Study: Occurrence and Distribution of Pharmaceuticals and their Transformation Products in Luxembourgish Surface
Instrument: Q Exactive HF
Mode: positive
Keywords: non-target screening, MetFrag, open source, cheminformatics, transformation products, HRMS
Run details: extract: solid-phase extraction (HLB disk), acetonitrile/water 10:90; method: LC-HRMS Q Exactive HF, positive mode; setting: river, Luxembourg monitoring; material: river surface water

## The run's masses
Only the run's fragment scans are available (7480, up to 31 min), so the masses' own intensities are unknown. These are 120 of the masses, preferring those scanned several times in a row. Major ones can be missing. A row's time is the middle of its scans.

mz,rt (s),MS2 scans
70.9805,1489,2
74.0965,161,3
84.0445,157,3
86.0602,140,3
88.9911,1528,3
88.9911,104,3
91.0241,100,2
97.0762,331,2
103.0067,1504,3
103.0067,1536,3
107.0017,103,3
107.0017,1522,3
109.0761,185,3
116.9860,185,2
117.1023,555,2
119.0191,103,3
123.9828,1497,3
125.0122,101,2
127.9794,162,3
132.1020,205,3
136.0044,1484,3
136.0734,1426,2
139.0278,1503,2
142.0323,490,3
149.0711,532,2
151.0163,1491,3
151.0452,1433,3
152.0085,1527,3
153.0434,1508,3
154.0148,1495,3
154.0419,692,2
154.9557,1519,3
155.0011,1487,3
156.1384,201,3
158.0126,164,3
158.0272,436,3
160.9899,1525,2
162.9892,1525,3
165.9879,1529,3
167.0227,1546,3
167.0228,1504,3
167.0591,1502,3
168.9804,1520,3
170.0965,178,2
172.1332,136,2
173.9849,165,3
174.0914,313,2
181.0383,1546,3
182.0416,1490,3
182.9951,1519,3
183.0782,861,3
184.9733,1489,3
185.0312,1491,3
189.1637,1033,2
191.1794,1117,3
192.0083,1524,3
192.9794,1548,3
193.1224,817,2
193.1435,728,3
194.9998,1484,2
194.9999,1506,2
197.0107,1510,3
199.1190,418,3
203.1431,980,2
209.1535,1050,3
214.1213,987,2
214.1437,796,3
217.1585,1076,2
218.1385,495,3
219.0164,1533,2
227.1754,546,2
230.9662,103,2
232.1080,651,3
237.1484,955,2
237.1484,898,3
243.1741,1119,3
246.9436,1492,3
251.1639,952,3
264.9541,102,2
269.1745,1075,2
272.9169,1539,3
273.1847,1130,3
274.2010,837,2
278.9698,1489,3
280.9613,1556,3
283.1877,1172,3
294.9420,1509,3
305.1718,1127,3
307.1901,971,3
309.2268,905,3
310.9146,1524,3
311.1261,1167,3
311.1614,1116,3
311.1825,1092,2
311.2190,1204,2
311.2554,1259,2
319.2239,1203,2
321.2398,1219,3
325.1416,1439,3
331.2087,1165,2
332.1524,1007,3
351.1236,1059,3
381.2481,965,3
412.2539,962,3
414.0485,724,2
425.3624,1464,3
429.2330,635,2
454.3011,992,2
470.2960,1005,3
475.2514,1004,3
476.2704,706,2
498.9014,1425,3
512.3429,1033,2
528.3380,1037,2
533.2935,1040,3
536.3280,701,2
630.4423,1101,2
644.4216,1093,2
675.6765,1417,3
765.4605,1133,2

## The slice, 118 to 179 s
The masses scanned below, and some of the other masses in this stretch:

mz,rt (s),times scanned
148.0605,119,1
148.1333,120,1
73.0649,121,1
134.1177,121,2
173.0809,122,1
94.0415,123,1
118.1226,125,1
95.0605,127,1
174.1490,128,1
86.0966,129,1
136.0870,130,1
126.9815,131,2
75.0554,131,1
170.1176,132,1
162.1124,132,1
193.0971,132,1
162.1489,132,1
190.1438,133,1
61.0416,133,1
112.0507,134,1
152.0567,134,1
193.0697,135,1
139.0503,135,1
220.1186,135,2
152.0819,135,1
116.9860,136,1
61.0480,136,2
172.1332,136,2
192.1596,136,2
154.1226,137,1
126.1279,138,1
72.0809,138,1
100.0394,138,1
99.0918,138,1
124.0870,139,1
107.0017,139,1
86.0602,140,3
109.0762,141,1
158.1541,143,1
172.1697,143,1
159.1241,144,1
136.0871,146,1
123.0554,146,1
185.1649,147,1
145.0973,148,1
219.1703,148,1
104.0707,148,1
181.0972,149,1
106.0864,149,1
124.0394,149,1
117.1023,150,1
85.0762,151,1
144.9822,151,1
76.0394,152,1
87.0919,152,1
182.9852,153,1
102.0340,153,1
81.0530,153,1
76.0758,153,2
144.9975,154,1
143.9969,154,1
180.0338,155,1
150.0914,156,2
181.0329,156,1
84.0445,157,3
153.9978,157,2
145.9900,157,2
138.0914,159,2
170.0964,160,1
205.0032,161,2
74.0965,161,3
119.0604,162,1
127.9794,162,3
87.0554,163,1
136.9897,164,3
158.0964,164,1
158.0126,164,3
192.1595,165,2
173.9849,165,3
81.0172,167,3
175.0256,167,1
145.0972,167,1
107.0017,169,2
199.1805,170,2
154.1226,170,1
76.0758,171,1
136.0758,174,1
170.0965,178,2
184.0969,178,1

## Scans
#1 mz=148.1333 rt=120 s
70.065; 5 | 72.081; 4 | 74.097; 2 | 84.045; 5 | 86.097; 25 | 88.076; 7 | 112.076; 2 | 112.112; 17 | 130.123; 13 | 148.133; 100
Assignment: Ion C7H18NO2+, likely [M+H]+ of C7H17NO2; structure open. (p = 0.99).
Candidates for C7H17NO2 [M+H]+, with the chance of each: 3-[methyl(propyl)amino]propane-1,2-diol, CCCN(C)CC(O)CO 45%; not listed 55%
Assigned peaks: 148.133 precursor; 130.123 C7H16NO+; 112.112 C7H14N+; 88.076 C4H10NO+; 86.097 C5H12N+; 74.097 C4H12N+; 72.081 C4H10N+; 70.065 C4H8N+

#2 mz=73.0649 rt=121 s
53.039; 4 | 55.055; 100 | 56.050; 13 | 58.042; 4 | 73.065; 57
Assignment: Ion C4H9O+, likely [M+H]+ of C4H8O; structure open. (p = 0.95). Class: Organooxygen compounds.
Candidates for C4H8O [M+H]+, with the chance of each: 2-methylpropanal, CC(C)C=O 15%; Butanone, CCC(C)=O 15%; Butanal, CCCC=O 14%; not listed 56%
Assigned peaks: 73.065 precursor; 55.055 C4H7+

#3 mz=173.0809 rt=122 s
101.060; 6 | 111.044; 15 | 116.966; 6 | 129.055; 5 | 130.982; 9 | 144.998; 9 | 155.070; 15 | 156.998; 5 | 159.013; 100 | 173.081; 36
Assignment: Ion formula C8H13O4+; adduct and structure open. May be an in-source fragment. Some main peaks are unassigned, so the spectrum may be mixed.

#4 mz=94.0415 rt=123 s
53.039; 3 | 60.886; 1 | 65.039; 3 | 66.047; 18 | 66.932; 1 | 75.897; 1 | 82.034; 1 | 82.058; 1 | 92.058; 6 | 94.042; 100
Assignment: Neutral losses: CO to 66.047. Low-mass fragments fit 65.039 C5H5+, 53.039 C4H5+.

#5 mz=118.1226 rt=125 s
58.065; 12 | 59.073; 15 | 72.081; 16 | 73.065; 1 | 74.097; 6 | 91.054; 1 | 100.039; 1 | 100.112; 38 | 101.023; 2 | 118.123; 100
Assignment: Ion C6H16NO+, likely [M+H]+ of C6H15NO; structure open. (p = 0.97). Class: Organonitrogen compounds.
Candidates for C6H15NO [M+H]+, with the chance of each: N,N-Diethylethanolamine, CCN(CC)CCO 45%; not listed 55%
Assigned peaks: 118.123 precursor; 100.112 C6H14N+; 74.097 C4H12N+; 72.081 C4H10N+; 58.065 C3H8N+

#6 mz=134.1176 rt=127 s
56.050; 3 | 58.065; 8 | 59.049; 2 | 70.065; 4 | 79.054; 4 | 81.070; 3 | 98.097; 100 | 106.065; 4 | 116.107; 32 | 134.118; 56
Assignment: [M+H]+, C6H15NO2, CC(O)CNCC(C)O, Diisopropanolamine [level 2] Stereochemistry is not determined.
Assigned peaks: 134.118 precursor; 116.107 C6H14NO+; 98.097 C6H12N+; 81.070 C6H9+; 70.065 C4H8N+; 59.049 C3H7O+; 58.065 C3H8N+; 56.050 C3H6N+

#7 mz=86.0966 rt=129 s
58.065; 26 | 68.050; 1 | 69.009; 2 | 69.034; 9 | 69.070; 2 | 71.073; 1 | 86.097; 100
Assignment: Ion formula C5H12N+; adduct and structure open. May be an in-source fragment. (p = 0.99).
Assigned peaks: 86.097 precursor; 69.070 C5H9+; 58.065 C3H8N+

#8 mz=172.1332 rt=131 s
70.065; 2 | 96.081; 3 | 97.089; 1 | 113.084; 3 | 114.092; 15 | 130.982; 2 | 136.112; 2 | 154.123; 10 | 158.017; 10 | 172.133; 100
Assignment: Ion formula C9H18NO2+; adduct and structure open. (p = 0.97).
Assigned peaks: 172.133 precursor; 154.123 C9H16NO+; 136.112 C9H14N+; 114.092 C6H12NO+; 96.081 C6H10N+; 70.065 C4H8N+

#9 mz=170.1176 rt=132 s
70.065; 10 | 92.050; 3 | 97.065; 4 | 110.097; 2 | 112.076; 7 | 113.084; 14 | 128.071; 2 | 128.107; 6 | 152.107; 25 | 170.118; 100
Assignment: Ion C9H16NO2+, likely [M+H]+ of C9H15NO2; structure open. (p = 0.85).
Assigned peaks: 170.118 precursor; 152.107 C9H14NO+; 128.107 C7H14NO+; 128.071 C6H10NO2+; 112.076 C6H10NO+; 110.097 C7H12N+; 97.065 C6H9O+; 92.050 C6H6N+; 70.065 C4H8N+

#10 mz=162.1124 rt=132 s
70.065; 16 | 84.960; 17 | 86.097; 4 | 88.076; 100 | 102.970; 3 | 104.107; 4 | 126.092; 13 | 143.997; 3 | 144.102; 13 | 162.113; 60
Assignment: Ion formula C7H16NO3+; adduct and structure open. (p = 1.00). Class: Carboxylic acids and derivatives.
Assigned peaks: 162.113 precursor; 144.102 C7H14NO2+; 126.092 C7H12NO+; 104.107 C5H14NO+; 88.076 C4H10NO+; 70.065 C4H8N+

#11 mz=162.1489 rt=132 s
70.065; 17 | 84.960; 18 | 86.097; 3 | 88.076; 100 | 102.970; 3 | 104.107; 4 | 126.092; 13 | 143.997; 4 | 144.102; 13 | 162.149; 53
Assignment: Ion formula C8H20NO2+; adduct and structure open. (p = 0.99).
Assigned peaks: 162.149 precursor; 88.076 C4H10NO+; 70.065 C4H8N+

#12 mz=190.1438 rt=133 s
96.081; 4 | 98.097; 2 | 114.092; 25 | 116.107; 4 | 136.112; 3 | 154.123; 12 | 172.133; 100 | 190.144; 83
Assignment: Ion C9H20NO3+, likely [M+H]+ of C9H19NO3; structure open. (p = 0.97).
Assigned peaks: 190.144 precursor; 172.133 C9H18NO2+; 154.123 C9H16NO+; 114.092 C6H12NO+; 96.081 C6H10N+

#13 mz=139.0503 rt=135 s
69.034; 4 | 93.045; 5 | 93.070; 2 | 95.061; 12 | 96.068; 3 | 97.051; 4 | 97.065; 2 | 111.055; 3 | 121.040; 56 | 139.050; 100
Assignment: Level 3: C6H6N2O2 | [M+H]+ | Urocanic acid or isomer | O=C(O)C=Cc1cnc[nH]1. Class: Organoheterocyclic compounds > Azoles.
Assigned peaks: 139.050 precursor; 121.040 C6H5N2O+; 95.061 C5H7N2+; 93.045 C5H5N2+

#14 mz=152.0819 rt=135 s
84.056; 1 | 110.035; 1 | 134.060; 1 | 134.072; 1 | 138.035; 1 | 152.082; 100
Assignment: Ion C7H10N3O+, likely [M+H]+ of C7H9N3O; structure open. (p = 0.71).
Candidates for C7H9N3O [M+H]+, with the chance of each: N-(1H-imidazol-2-yl)but-2-enamide, CC=CC(=O)Nc1ncc[nH]1 12%; not listed 88%
Assigned peaks: 152.082 precursor; 134.072 C7H8N3+; 110.035 C4H4N3O+; 84.056 C3H6N3+

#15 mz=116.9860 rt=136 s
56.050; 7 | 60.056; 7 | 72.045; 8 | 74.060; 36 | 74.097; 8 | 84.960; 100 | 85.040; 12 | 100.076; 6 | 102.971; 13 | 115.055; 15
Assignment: Likely calcium adduct ion: CaC2H5O3+. (p = 0.66)

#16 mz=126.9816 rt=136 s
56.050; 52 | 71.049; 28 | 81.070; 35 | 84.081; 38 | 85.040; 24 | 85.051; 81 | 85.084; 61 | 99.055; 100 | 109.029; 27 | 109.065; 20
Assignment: No confident match or formula.

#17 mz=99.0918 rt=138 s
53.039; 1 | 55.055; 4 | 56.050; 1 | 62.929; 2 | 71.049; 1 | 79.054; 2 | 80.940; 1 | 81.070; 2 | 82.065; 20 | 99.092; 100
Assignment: Ion C5H11N2+, likely [M+H]+ of C5H10N2; structure open. (p = 0.84).
Candidates for C5H10N2 [M+H]+, with the chance of each: 5-aminopentanenitrile, N#CCCCCN 24%; not listed 76%
Assigned peaks: 99.092 precursor; 82.065 C5H8N+; 55.055 C4H7+

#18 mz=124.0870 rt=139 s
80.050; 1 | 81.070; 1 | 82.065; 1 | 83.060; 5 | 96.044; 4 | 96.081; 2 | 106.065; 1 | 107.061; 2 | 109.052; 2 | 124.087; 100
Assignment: Ion formula C6H10N3+; adduct and structure open.

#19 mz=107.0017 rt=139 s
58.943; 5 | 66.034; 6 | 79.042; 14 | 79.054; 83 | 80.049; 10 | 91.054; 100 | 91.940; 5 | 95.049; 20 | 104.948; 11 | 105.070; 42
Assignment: No annotation.

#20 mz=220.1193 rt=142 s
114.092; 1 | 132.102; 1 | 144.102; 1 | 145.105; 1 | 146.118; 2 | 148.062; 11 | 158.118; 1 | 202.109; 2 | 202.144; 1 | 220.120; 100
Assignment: [M+H]+ of C10H13N5O; best candidate, uncertain: Zeatin, CC(=CCNc1nc[nH]c2ncnc1-2)CO. (p = 0.53). Class: Imidazopyrimidines.
Candidates for C10H13N5O [M+H]+, with the chance of each: Zeatin, CC(=CCNc1nc[nH]c2ncnc1-2)CO 53%; 3-ethyl-1-(7H-purin-6-yl)azetidin-3-ol, CCC1(O)CN(c2ncnc3nc[nH]c23)C1 8%; not listed 39%
Assigned peaks: 220.120 precursor; 202.109 C10H12N5+; 148.062 C6H6N5+; 114.092 C6H12NO+

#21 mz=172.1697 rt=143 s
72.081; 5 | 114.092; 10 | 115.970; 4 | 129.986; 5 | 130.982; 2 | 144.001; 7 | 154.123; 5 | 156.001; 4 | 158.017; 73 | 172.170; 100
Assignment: Best ion formula, uncertain: C10H22NO+.

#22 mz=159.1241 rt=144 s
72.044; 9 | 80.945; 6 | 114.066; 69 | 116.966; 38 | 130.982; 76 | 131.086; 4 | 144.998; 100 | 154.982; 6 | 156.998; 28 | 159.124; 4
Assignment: Neutral losses: C2H7N to 114.066. Low-mass fragments fit 114.066 C4H8N3O+, 72.044 C3H6NO+.

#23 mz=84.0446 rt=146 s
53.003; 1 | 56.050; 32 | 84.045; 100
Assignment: Ion C4H6NO+, likely [M+H]+ of C4H5NO; structure open. A better scan would help confirm this. (p = 0.75).
Assigned peaks: 84.045 precursor; 56.050 C3H6N+

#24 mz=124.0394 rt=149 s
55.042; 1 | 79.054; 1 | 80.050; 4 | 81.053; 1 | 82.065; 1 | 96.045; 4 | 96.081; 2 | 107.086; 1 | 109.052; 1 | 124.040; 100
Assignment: Ion C6H6NO2+, likely [M+H]+ of C6H5NO2; structure open. (p = 0.76). Class: Pyridines and derivatives.
Candidates for C6H5NO2 [M+H]+, with the chance of each: nicotinic acid, O=C(O)c1cccnc1 43%; Isonicotinic acid, O=C(O)c1ccncc1 5%; not listed 52%
Assigned peaks: 124.040 precursor; 96.045 C5H6NO+; 80.050 C5H6N+

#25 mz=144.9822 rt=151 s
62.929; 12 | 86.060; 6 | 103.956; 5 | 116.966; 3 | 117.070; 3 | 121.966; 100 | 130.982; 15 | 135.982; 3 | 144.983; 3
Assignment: Likely inorganic or metal-containing ion. A better scan would help confirm this. (p = 0.78)

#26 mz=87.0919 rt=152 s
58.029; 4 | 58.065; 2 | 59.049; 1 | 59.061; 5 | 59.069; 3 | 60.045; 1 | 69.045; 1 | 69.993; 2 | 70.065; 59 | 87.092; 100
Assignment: [M+H]+ of C4H10N2; best candidate, uncertain: Piperazine, C1CNCCN1. (p = 0.68).
Candidates for C4H10N2 [M+H]+, with the chance of each: Piperazine, C1CNCCN1 68%; pyrrolidin-3-amine, NC1CCNC1 4%; not listed 28%
Assigned peaks: 87.092 precursor; 70.065 C4H8N+; 59.061 C2H7N2+

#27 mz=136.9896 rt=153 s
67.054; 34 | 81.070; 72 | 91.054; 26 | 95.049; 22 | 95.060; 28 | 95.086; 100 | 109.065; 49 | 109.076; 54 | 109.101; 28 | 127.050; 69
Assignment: No annotation.

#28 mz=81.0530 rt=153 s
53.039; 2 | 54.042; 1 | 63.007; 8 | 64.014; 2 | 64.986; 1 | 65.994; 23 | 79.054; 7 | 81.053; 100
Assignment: No confident match or formula.

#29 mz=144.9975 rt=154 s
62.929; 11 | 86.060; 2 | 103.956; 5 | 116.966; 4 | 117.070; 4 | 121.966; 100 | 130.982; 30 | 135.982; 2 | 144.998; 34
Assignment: Likely inorganic or metal-containing ion. (p = 0.80)

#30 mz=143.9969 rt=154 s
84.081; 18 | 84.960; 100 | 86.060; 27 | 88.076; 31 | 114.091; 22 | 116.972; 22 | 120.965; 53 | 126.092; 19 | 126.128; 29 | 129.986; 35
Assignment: Unknown.

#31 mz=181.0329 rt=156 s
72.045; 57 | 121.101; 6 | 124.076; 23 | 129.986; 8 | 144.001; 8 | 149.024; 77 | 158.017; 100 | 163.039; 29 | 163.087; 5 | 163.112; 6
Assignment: Unassigned.

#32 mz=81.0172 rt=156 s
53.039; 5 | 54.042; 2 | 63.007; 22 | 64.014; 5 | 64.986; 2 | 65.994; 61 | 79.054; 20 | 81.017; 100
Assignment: Neutral losses: H2O to 63.007.

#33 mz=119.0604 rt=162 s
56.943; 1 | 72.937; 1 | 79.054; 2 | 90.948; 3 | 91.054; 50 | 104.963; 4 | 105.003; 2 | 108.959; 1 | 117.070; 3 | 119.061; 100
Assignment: Ion C7H7N2+, likely [M+H]+ of C7H6N2; structure open.

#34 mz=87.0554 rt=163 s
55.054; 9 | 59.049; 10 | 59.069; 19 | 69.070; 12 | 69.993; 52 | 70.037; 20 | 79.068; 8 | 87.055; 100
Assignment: Low-mass fragments fit 59.049 C3H7O+.

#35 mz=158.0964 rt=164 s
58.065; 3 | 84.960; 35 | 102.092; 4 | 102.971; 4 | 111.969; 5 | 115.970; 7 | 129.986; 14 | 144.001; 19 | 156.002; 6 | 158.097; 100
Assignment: Not annotated.

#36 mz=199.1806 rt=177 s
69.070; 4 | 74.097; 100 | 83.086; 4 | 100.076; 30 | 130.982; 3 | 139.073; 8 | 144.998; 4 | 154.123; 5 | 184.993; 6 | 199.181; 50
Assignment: Tentatively 3-cyclohexyl-1,1-diethylurea, CCN(CC)C(=O)NC1CCCCC1 or a related isomer (C11H22N2O, [M+H]+). (p = 0.50). Class: Organic carbonic acids and derivatives.
Candidates for C11H22N2O [M+H]+, with the chance of each: 3-cyclohexyl-1,1-diethylurea, CCN(CC)C(=O)NC1CCCCC1 28%; not listed 72%
Assigned peaks: 199.181 precursor; 154.123 C9H16NO+; 100.076 C5H10NO+; 83.086 C6H11+; 74.097 C4H12N+

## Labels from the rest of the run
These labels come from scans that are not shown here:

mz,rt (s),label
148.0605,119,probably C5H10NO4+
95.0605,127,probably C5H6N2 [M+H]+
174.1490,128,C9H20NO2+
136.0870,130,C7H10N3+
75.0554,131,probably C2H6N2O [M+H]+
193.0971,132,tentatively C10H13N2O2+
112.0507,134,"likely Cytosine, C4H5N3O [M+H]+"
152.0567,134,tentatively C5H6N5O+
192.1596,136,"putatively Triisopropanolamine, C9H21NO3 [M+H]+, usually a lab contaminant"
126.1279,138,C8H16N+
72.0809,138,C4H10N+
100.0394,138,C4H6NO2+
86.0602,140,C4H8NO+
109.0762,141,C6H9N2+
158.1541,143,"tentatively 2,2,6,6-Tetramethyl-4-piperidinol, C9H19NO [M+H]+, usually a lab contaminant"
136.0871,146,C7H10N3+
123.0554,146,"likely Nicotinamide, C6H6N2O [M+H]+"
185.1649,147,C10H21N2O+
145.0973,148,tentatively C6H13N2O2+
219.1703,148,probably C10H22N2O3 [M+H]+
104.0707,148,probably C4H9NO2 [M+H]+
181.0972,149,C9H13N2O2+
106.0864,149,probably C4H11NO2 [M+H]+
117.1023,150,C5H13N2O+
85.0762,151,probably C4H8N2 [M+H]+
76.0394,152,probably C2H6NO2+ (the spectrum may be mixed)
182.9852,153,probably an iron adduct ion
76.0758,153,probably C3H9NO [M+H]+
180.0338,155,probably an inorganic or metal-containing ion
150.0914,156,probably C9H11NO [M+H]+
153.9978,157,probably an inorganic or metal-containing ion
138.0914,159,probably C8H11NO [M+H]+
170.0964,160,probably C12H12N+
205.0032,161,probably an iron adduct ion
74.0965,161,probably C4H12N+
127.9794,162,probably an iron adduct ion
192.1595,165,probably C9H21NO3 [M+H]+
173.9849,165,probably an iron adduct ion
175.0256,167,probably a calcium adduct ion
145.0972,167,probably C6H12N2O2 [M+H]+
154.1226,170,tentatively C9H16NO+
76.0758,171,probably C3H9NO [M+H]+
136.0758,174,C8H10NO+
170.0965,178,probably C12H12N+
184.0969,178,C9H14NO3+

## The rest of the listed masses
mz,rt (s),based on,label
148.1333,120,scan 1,probably C7H17NO2 [M+H]+
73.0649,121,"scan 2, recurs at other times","probably C4H8O [M+H]+ (perhaps background, or a peak's tail)"
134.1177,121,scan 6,"putatively Diisopropanolamine, C6H15NO2 [M+H]+, usually a lab contaminant"
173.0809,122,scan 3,probably C8H13O4+ (the spectrum may be mixed)
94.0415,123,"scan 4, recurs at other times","unknown (perhaps background, or a peak's tail)"
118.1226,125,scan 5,probably C6H15NO [M+H]+
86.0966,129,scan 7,C5H12N+
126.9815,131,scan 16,unknown
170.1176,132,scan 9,probably C9H15NO2 [M+H]+
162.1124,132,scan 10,C7H16NO3+
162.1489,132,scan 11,C8H20NO2+
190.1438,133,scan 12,probably C9H19NO3 [M+H]+
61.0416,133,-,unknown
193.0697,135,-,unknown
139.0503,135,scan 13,"tentatively Urocanic acid or an isomer, C6H6N2O2 [M+H]+"
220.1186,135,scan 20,"tentatively Zeatin, C10H13N5O [M+H]+"
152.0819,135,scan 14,probably C7H9N3O [M+H]+
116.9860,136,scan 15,probably a calcium adduct ion
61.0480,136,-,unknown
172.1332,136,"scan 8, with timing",probably [M+H-H2O]+ of the molecule that gives 190.1438 (C9H19NO3)
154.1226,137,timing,probably [M+H-2H2O]+ of the molecule that gives 190.1438 (C9H19NO3)
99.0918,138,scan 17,probably C5H10N2 [M+H]+
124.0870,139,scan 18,probably C6H10N3+
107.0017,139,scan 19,unknown
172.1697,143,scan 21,tentatively C10H22NO+
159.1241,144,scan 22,unknown
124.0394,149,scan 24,probably C6H5NO2 [M+H]+
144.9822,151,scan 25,probably an inorganic or metal-containing ion
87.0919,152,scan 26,"tentatively Piperazine, C4H10N2 [M+H]+"
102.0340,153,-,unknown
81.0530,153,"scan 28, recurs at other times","unknown (perhaps background, or a peak's tail)"
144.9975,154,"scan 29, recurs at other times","probably an inorganic or metal-containing ion (perhaps background, or a peak's tail)"
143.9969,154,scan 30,unknown
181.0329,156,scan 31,unknown
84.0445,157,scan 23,probably C4H5NO [M+H]+
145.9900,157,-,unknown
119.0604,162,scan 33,probably C7H6N2 [M+H]+
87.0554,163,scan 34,unknown
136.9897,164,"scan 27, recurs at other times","unknown (perhaps background, or a peak's tail)"
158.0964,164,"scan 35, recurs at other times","unknown (perhaps background, or a peak's tail)"
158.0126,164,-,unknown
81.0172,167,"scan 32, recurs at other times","unknown (perhaps background, or a peak's tail)"
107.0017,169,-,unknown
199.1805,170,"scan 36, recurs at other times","tentatively 3-cyclohexyl-1,1-diethylurea or an isomer, C11H22N2O [M+H]+ (perhaps background, or a peak's tail)"

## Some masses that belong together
- At 133 s, 3 masses probably come from one molecule, C9H19NO3: 190.1438 [M+H]+, 172.1332 [M+H-H2O]+ and 154.1226 [M+H-2H2O]+.